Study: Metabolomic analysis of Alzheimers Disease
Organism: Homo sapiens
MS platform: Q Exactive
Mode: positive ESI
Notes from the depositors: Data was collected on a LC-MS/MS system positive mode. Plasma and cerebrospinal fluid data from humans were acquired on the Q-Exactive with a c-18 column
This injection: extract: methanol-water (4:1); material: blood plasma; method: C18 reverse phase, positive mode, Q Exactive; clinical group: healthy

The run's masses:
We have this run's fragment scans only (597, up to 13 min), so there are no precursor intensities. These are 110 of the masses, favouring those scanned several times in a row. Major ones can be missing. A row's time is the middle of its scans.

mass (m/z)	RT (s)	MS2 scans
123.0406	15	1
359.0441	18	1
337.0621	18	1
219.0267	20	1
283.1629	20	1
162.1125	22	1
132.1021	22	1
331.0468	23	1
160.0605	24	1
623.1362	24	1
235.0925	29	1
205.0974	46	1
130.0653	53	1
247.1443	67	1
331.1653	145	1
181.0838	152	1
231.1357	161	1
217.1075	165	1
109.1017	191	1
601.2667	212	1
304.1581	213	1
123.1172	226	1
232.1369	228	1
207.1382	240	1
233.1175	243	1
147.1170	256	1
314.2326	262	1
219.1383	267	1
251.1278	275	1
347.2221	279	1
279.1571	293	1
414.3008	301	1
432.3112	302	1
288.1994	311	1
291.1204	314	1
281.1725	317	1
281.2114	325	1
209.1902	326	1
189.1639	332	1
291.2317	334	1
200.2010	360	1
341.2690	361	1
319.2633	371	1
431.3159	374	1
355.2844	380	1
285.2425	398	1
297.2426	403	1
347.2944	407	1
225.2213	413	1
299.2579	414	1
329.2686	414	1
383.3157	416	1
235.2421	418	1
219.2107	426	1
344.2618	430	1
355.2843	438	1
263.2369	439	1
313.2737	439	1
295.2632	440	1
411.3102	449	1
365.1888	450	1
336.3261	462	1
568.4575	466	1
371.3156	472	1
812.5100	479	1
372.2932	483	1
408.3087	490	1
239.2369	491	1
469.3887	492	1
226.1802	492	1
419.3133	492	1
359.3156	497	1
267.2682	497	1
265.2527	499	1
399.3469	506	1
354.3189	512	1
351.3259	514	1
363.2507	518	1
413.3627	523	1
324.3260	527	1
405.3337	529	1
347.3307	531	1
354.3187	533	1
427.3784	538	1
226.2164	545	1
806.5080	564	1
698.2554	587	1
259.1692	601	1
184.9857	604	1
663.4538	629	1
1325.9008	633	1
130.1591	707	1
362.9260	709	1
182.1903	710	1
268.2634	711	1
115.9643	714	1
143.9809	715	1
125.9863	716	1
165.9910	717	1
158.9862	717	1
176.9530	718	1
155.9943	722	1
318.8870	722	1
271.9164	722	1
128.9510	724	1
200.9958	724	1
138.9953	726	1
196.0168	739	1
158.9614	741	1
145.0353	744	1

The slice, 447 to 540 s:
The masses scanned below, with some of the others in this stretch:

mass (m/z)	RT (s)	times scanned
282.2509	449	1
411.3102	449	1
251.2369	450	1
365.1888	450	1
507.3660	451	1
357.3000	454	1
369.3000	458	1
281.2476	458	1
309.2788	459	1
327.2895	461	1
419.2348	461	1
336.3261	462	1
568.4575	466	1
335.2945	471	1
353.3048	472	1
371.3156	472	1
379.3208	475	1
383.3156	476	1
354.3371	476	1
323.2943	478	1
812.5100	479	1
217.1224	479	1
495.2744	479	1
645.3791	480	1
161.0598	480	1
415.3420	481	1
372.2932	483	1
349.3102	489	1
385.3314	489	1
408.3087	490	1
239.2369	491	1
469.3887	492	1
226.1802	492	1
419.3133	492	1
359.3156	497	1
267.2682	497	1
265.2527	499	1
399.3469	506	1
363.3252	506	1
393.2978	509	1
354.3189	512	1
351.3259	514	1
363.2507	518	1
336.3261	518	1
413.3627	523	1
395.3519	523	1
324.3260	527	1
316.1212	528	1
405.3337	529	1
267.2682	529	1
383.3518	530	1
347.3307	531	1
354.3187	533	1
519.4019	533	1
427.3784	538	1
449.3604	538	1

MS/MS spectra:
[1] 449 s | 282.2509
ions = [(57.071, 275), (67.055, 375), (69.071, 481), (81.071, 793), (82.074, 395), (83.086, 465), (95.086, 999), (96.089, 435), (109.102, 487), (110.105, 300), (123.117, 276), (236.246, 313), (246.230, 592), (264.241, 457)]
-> The ion is C18H33O2+. The selected precursor is its M+1 isotope peak.

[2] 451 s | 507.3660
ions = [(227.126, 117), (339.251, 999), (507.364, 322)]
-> Ion formula probably C28H52NaO6+.
Peaks:
507.364 C28H52NaO6+ (precursor)
339.251 C18H36NaO4+
227.126 C10H20NaO4+

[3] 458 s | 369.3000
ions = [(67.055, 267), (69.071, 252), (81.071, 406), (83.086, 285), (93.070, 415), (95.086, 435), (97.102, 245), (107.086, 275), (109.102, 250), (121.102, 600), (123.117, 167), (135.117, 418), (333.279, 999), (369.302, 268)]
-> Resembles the [M+H]+ spectrum of FA 18:2 (m/z 281.2475); the precursor differs by +C4H8O2. (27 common, 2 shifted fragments) Ion C22H41O4+, neutral C22H40O4. The link is tentative.
Peaks:
369.302 C22H41O4+ (precursor)
333.279 C22H37O2+ (2 H2O lost)
135.117 C10H15+
123.117 C9H15+
121.102 C9H13+
109.102 C8H13+
107.086 C8H11+
97.102 C7H13+
95.086 C7H11+
93.070 C7H9+
83.086 C6H11+
81.071 C6H9+
69.071 C5H9+
67.055 C5H7+

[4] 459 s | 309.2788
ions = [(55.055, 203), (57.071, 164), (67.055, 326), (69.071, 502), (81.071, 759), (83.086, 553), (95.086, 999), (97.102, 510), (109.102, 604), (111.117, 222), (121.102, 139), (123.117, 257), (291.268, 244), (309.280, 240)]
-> The ion is C20H37O2+. Class: Fatty Acyls.
Peaks:
309.280 C20H37O2+ (precursor)
291.268 C20H35O+ (H2O lost)
123.117 C9H15+
121.102 C9H13+
111.117 C8H15+
109.102 C8H13+
97.102 C7H13+
95.086 C7H11+
83.086 C6H11+
81.071 C6H9+
69.071 C5H9+
67.055 C5H7+
57.071 C4H9+
55.055 C4H7+

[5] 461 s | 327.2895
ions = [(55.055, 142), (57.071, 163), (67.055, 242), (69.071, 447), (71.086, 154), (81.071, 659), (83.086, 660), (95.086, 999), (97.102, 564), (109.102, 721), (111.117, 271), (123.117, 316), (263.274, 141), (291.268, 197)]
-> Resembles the [M+H]+ spectrum of FA 18:1 (m/z 283.2632); the precursor differs by +C2H4O. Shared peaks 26, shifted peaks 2. That gives C20H38O3 ([M+H]+). The scaffold is a hypothesis.
Peaks:
123.117 C9H15+
111.117 C8H15+
109.102 C8H13+
97.102 C7H13+
95.086 C7H11+
83.086 C6H11+
81.071 C6H9+
71.086 C5H11+
69.071 C5H9+
67.055 C5H7+
57.071 C4H9+
55.055 C4H7+

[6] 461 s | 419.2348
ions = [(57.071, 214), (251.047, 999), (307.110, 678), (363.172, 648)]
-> The ion is C24H36O4P+. Class: Organic phosphoric acids and derivatives. Possibly formed in the source.
Peaks:
363.172 C20H28O4P+ (C4H8 lost)
307.110 C16H20O4P+
251.047 C12H12O4P+
57.071 C4H9+

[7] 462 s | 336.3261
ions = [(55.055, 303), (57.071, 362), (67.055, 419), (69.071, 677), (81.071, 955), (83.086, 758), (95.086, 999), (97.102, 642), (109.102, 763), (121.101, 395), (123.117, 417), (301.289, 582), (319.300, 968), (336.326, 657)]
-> The ion is C22H42NO+.
Peaks:
336.326 C22H42NO+ (precursor)
319.300 C22H39O+ (NH3 lost)
123.117 C9H15+
121.101 C9H13+
109.102 C8H13+
97.102 C7H13+
95.086 C7H11+
83.086 C6H11+
81.071 C6H9+
69.071 C5H9+
67.055 C5H7+
57.071 C4H9+
55.055 C4H7+

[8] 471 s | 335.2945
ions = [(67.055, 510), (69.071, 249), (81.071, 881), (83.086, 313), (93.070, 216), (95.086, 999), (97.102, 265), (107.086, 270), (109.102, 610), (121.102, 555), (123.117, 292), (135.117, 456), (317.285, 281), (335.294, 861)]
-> The ion is C22H39O2+.
Peaks:
335.294 C22H39O2+ (precursor)
317.285 C22H37O+ (H2O lost)
135.117 C10H15+
123.117 C9H15+
121.102 C9H13+
109.102 C8H13+
107.086 C8H11+
97.102 C7H13+
95.086 C7H11+
93.070 C7H9+
83.086 C6H11+
81.071 C6H9+
69.071 C5H9+
67.055 C5H7+

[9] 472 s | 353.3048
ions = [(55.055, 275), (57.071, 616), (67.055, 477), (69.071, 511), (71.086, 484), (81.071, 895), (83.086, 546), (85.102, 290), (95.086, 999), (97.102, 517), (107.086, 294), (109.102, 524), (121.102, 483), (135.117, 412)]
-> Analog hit: FA 22:1 | [M+H]+ | delta +13.9793 | +O -H2. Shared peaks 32, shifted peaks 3. That gives C22H40O3 ([M+H]+). Reads as CH2 oxidized to a carbonyl.
Peaks:
135.117 C10H15+
121.102 C9H13+
109.102 C8H13+
107.086 C8H11+
97.102 C7H13+
95.086 C7H11+
85.102 C6H13+
83.086 C6H11+
81.071 C6H9+
71.086 C5H11+
69.071 C5H9+
67.055 C5H7+
57.071 C4H9+
55.055 C4H7+

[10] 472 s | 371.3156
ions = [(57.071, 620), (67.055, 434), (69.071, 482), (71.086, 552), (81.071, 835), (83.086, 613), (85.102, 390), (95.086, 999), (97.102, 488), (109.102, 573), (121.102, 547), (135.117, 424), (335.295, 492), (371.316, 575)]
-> [M+H]+ of C22H42O4; probably Docosanedioate, O=C(O)CCCCCCCCCCCCCCCCCCCCC(=O)O or a near isomer. Class: Fatty Acyls.
Peaks:
371.316 C22H43O4+ (precursor)
335.295 C22H39O2+ (2 H2O lost)
135.117 C10H15+
121.102 C9H13+
109.102 C8H13+
97.102 C7H13+
95.086 C7H11+
85.102 C6H13+
83.086 C6H11+
81.071 C6H9+
71.086 C5H11+
69.071 C5H9+
67.055 C5H7+
57.071 C4H9+

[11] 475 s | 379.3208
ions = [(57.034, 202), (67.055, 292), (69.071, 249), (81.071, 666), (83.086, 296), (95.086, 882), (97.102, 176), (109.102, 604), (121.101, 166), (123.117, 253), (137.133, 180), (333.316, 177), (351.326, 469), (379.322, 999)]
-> The ion is C24H43O3+.
Peaks:
379.322 C24H43O3+ (precursor)
351.326 C23H43O2+ (CO lost)
333.316 C23H41O+ (CH2O2 lost)
137.133 C10H17+
123.117 C9H15+
121.101 C9H13+
109.102 C8H13+
97.102 C7H13+
95.086 C7H11+
83.086 C6H11+
81.071 C6H9+
69.071 C5H9+
67.055 C5H7+
57.034 C3H5O+

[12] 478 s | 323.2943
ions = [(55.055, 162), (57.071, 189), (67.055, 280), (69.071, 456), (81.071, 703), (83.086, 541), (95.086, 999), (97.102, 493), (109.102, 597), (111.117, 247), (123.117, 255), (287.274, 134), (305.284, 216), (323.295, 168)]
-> The ion is C21H39O2+.
Peaks:
323.295 C21H39O2+ (precursor)
287.274 C21H35+ (2 H2O lost)
123.117 C9H15+
111.117 C8H15+
109.102 C8H13+
97.102 C7H13+
95.086 C7H11+
83.086 C6H11+
81.071 C6H9+
69.071 C5H9+
67.055 C5H7+
57.071 C4H9+
55.055 C4H7+

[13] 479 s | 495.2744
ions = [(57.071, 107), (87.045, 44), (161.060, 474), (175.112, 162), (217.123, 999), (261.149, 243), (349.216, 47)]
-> Ion formula probably C30H39O6+.
Peaks:
349.216 C24H29O2+
261.149 C16H21O3+
217.123 C14H17O2+
175.112 C12H15O+
161.060 C10H9O2+
87.045 C4H7O2+
57.071 C4H9+

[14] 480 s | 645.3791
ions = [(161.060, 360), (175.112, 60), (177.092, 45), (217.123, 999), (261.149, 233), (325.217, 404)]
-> Formula candidates: C40H53O7+ 0.73. Top candidate: [M+H]+ of C40H52O7. Assuming C40H53O7+: peaks explained: 325.217 C22H29O2+, 261.149 C16H21O3+, 217.123 C14H17O2+, 177.092 C11H13O2+, 175.112 C12H15O+, 161.060 C10H9O2+. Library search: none.

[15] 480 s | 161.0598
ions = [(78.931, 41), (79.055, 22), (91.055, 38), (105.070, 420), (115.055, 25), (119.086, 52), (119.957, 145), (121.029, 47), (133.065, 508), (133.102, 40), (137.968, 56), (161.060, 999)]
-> The ion is C10H9O2+.
Peaks:
161.060 C10H9O2+ (precursor)
133.065 C9H9O+ (CO lost)
121.029 C7H5O2+ (C3H4 lost)
115.055 C9H7+ (CH2O2 lost)
105.070 C8H9+ (C2O2 lost)
91.055 C7H7+ (C3H2O2 lost)
79.055 C6H7+ (C4H2O2 lost)

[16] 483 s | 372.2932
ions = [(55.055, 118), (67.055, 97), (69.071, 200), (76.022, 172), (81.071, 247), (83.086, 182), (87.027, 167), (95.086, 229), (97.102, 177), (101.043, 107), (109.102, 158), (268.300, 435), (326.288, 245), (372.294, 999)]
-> Ion C21H42NO2S+, likely [M+H]+ of C21H41NO2S; structure open.
Peaks:
372.294 C21H42NO2S+ (precursor)
326.288 C20H40NS+ (CH2O2 lost)
268.300 C18H38N+
109.102 C8H13+
101.043 C5H9S+
97.102 C7H13+
95.086 C7H11+
87.027 C4H7S+
83.086 C6H11+
81.071 C6H9+
76.022 C2H6NS+
69.071 C5H9+
67.055 C5H7+
55.055 C4H7+
Chance of each structure for C21H41NO2S [M+H]+:
0.20 CCCCCCCCCCCCCCCCCC1NC(C(=O)O)CS1 (in silico)
0.80 none of these

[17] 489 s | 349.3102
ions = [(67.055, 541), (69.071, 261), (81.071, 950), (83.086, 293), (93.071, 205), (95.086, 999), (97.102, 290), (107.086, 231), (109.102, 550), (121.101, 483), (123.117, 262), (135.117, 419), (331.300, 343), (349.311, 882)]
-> The ion is C23H41O2+.
Peaks:
349.311 C23H41O2+ (precursor)
135.117 C10H15+
123.117 C9H15+
121.101 C9H13+
109.102 C8H13+
107.086 C8H11+
97.102 C7H13+
95.086 C7H11+
93.071 C7H9+
83.086 C6H11+
81.071 C6H9+
69.071 C5H9+
67.055 C5H7+

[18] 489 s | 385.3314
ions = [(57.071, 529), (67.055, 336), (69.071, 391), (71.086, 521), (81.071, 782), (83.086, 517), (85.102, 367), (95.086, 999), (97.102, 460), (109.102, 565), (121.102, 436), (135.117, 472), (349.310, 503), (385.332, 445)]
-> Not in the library, but it fragments like FA 22:1 offset by +46.0055 = +CH2O2. (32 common, 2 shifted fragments) Formula C23H44O4, [M+H]+. The link is tentative.
Peaks:
385.332 C23H45O4+ (precursor)
135.117 C10H15+
121.102 C9H13+
109.102 C8H13+
97.102 C7H13+
95.086 C7H11+
85.102 C6H13+
83.086 C6H11+
81.071 C6H9+
71.086 C5H11+
69.071 C5H9+
67.055 C5H7+
57.071 C4H9+

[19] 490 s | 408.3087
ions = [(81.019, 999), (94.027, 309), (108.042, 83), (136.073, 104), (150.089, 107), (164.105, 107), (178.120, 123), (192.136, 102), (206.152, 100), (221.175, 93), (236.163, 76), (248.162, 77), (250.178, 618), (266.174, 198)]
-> Formula candidates: C22H43NNaO4+ 0.08. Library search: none.

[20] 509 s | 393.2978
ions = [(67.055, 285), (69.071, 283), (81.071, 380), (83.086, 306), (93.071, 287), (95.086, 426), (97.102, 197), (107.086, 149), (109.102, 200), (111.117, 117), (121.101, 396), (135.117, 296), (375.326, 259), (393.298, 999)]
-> Tentatively the lipid MG 19:1 (C22H42O4, [M+Na]+).
Peaks:
393.298 C22H42NaO4+ (precursor)
135.117 C10H15+
121.101 C9H13+
111.117 C8H15+
109.102 C8H13+
107.086 C8H11+
97.102 C7H13+
95.086 C7H11+
93.071 C7H9+
83.086 C6H11+
81.071 C6H9+
69.071 C5H9+
67.055 C5H7+

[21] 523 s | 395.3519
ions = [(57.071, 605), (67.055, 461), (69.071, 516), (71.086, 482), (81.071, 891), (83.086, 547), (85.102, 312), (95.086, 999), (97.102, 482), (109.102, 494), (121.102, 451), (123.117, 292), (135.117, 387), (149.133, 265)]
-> Tentatively the lipid MG 22:1 (C25H48O4, [M+H-H2O]+).
Peaks:
149.133 C11H17+
135.117 C10H15+
123.117 C9H15+
121.102 C9H13+
109.102 C8H13+
97.102 C7H13+
95.086 C7H11+
85.102 C6H13+
83.086 C6H11+
81.071 C6H9+
71.086 C5H11+
69.071 C5H9+
67.055 C5H7+
57.071 C4H9+

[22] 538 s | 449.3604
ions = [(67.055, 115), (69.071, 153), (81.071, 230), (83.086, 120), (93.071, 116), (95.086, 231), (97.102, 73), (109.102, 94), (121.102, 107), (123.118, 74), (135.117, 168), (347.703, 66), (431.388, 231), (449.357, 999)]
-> Small ions: 135.117 C10H15+, 123.118 C9H15+, 121.102 C9H13+, 109.102 C8H13+, 97.102 C7H13+, 95.086 C7H11+, 93.071 C7H9+, 83.086 C6H11+, 81.071 C6H9+, 69.071 C5H9+, 67.055 C5H7+. Formula: undetermined. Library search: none.

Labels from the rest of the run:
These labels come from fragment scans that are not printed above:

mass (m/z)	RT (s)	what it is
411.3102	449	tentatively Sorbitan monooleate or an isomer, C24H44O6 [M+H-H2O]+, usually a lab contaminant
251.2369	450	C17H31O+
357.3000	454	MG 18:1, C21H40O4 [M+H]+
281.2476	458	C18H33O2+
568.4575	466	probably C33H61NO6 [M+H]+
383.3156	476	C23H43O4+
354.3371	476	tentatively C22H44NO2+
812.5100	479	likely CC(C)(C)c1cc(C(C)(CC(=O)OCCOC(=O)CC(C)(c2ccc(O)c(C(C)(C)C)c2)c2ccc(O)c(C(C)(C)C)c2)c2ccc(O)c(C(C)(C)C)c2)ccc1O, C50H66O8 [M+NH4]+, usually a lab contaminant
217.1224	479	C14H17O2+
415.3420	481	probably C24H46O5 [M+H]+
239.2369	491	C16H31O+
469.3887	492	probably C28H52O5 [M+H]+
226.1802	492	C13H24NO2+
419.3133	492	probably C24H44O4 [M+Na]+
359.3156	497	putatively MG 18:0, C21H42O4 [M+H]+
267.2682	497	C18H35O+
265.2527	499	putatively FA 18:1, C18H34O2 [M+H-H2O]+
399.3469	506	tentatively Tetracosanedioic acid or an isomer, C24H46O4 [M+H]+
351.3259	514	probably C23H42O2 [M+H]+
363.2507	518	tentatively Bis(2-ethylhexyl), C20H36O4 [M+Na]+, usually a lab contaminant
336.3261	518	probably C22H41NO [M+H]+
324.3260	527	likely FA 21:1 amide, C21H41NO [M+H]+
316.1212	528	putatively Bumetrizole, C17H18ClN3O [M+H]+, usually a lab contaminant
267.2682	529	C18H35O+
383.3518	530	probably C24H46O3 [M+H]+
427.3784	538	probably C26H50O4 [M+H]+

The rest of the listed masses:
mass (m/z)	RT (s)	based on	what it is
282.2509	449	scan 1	perhaps an isotope peak of C18H33O2+
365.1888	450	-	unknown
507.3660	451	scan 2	tentatively C28H52NaO6+
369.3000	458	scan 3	probably C22H40O4 [M+H]+
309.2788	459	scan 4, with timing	probably [M+H-H2O]+ of the molecule that gives 327.2895 (C20H38O3)
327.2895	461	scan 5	probably C20H38O3 [M+H]+
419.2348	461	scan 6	C24H36O4P+
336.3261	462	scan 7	C22H42NO+
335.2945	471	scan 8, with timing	probably [M+H-2H2O]+ of the molecule that gives 371.3156 (likely Docosanedioate or an isomer)
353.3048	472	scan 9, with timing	probably [M+H-H2O]+ of the molecule that gives 371.3156 (likely Docosanedioate or an isomer)
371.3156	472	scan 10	likely Docosanedioate or an isomer, C22H42O4 [M+H]+
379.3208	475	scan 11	C24H43O3+
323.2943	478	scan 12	C21H39O2+
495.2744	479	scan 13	tentatively C30H39O6+
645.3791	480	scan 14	unknown
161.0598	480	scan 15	C10H9O2+
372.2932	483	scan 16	probably C21H41NO2S [M+H]+
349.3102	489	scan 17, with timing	probably [M+H-2H2O]+ of the molecule that gives 385.3314 (C23H44O4)
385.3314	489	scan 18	probably C23H44O4 [M+H]+
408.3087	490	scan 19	unknown
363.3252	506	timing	probably [M+H-2H2O]+ of the molecule that gives 399.3469 (tentatively Tetracosanedioic acid or an isomer)
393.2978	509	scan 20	tentatively MG 19:1, C22H42O4 [M+Na]+
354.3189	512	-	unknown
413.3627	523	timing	probably [M+H]+ of the molecule that gives 395.3519 (tentatively MG 22:1)
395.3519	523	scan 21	tentatively MG 22:1, C25H48O4 [M+H-H2O]+
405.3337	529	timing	probably [M+Na]+ of the molecule that gives 383.3518 (C24H46O3)
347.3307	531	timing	probably [M+H-2H2O]+ of the molecule that gives 383.3518 (C24H46O3)
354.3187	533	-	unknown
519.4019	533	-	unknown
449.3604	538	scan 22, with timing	probably [M+Na]+ of the molecule that gives 427.3784 (C26H50O4)

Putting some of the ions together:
- At 461 s, 2 masses probably come from one molecule, C20H38O3: 327.2895 [M+H]+ and 309.2788 [M+H-H2O]+.
- At 472 s, 3 masses probably come from one molecule, likely Docosanedioate or an isomer (C22H42O4): 371.3156 [M+H]+, 353.3048 [M+H-H2O]+ and 335.2945 [M+H-2H2O]+.
- At 489 s, 2 masses probably come from one molecule, C23H44O4: 385.3314 [M+H]+ and 349.3102 [M+H-2H2O]+.
- At 506 s, 2 masses probably come from one molecule, tentatively Tetracosanedioic acid or an isomer (C24H46O4): 399.3469 [M+H]+ and 363.3252 [M+H-2H2O]+.
- At 523 s, 2 masses probably come from one molecule, tentatively MG 22:1 (C25H48O4): 395.3519 [M+H-H2O]+ and 413.3627 [M+H]+.
- At 530 s, 3 masses probably come from one molecule, C24H46O3: 383.3518 [M+H]+, 405.3337 [M+Na]+ and 347.3307 [M+H-2H2O]+.
- At 538 s, 2 masses probably come from one molecule, C26H50O4: 427.3784 [M+H]+ and 449.3604 [M+Na]+.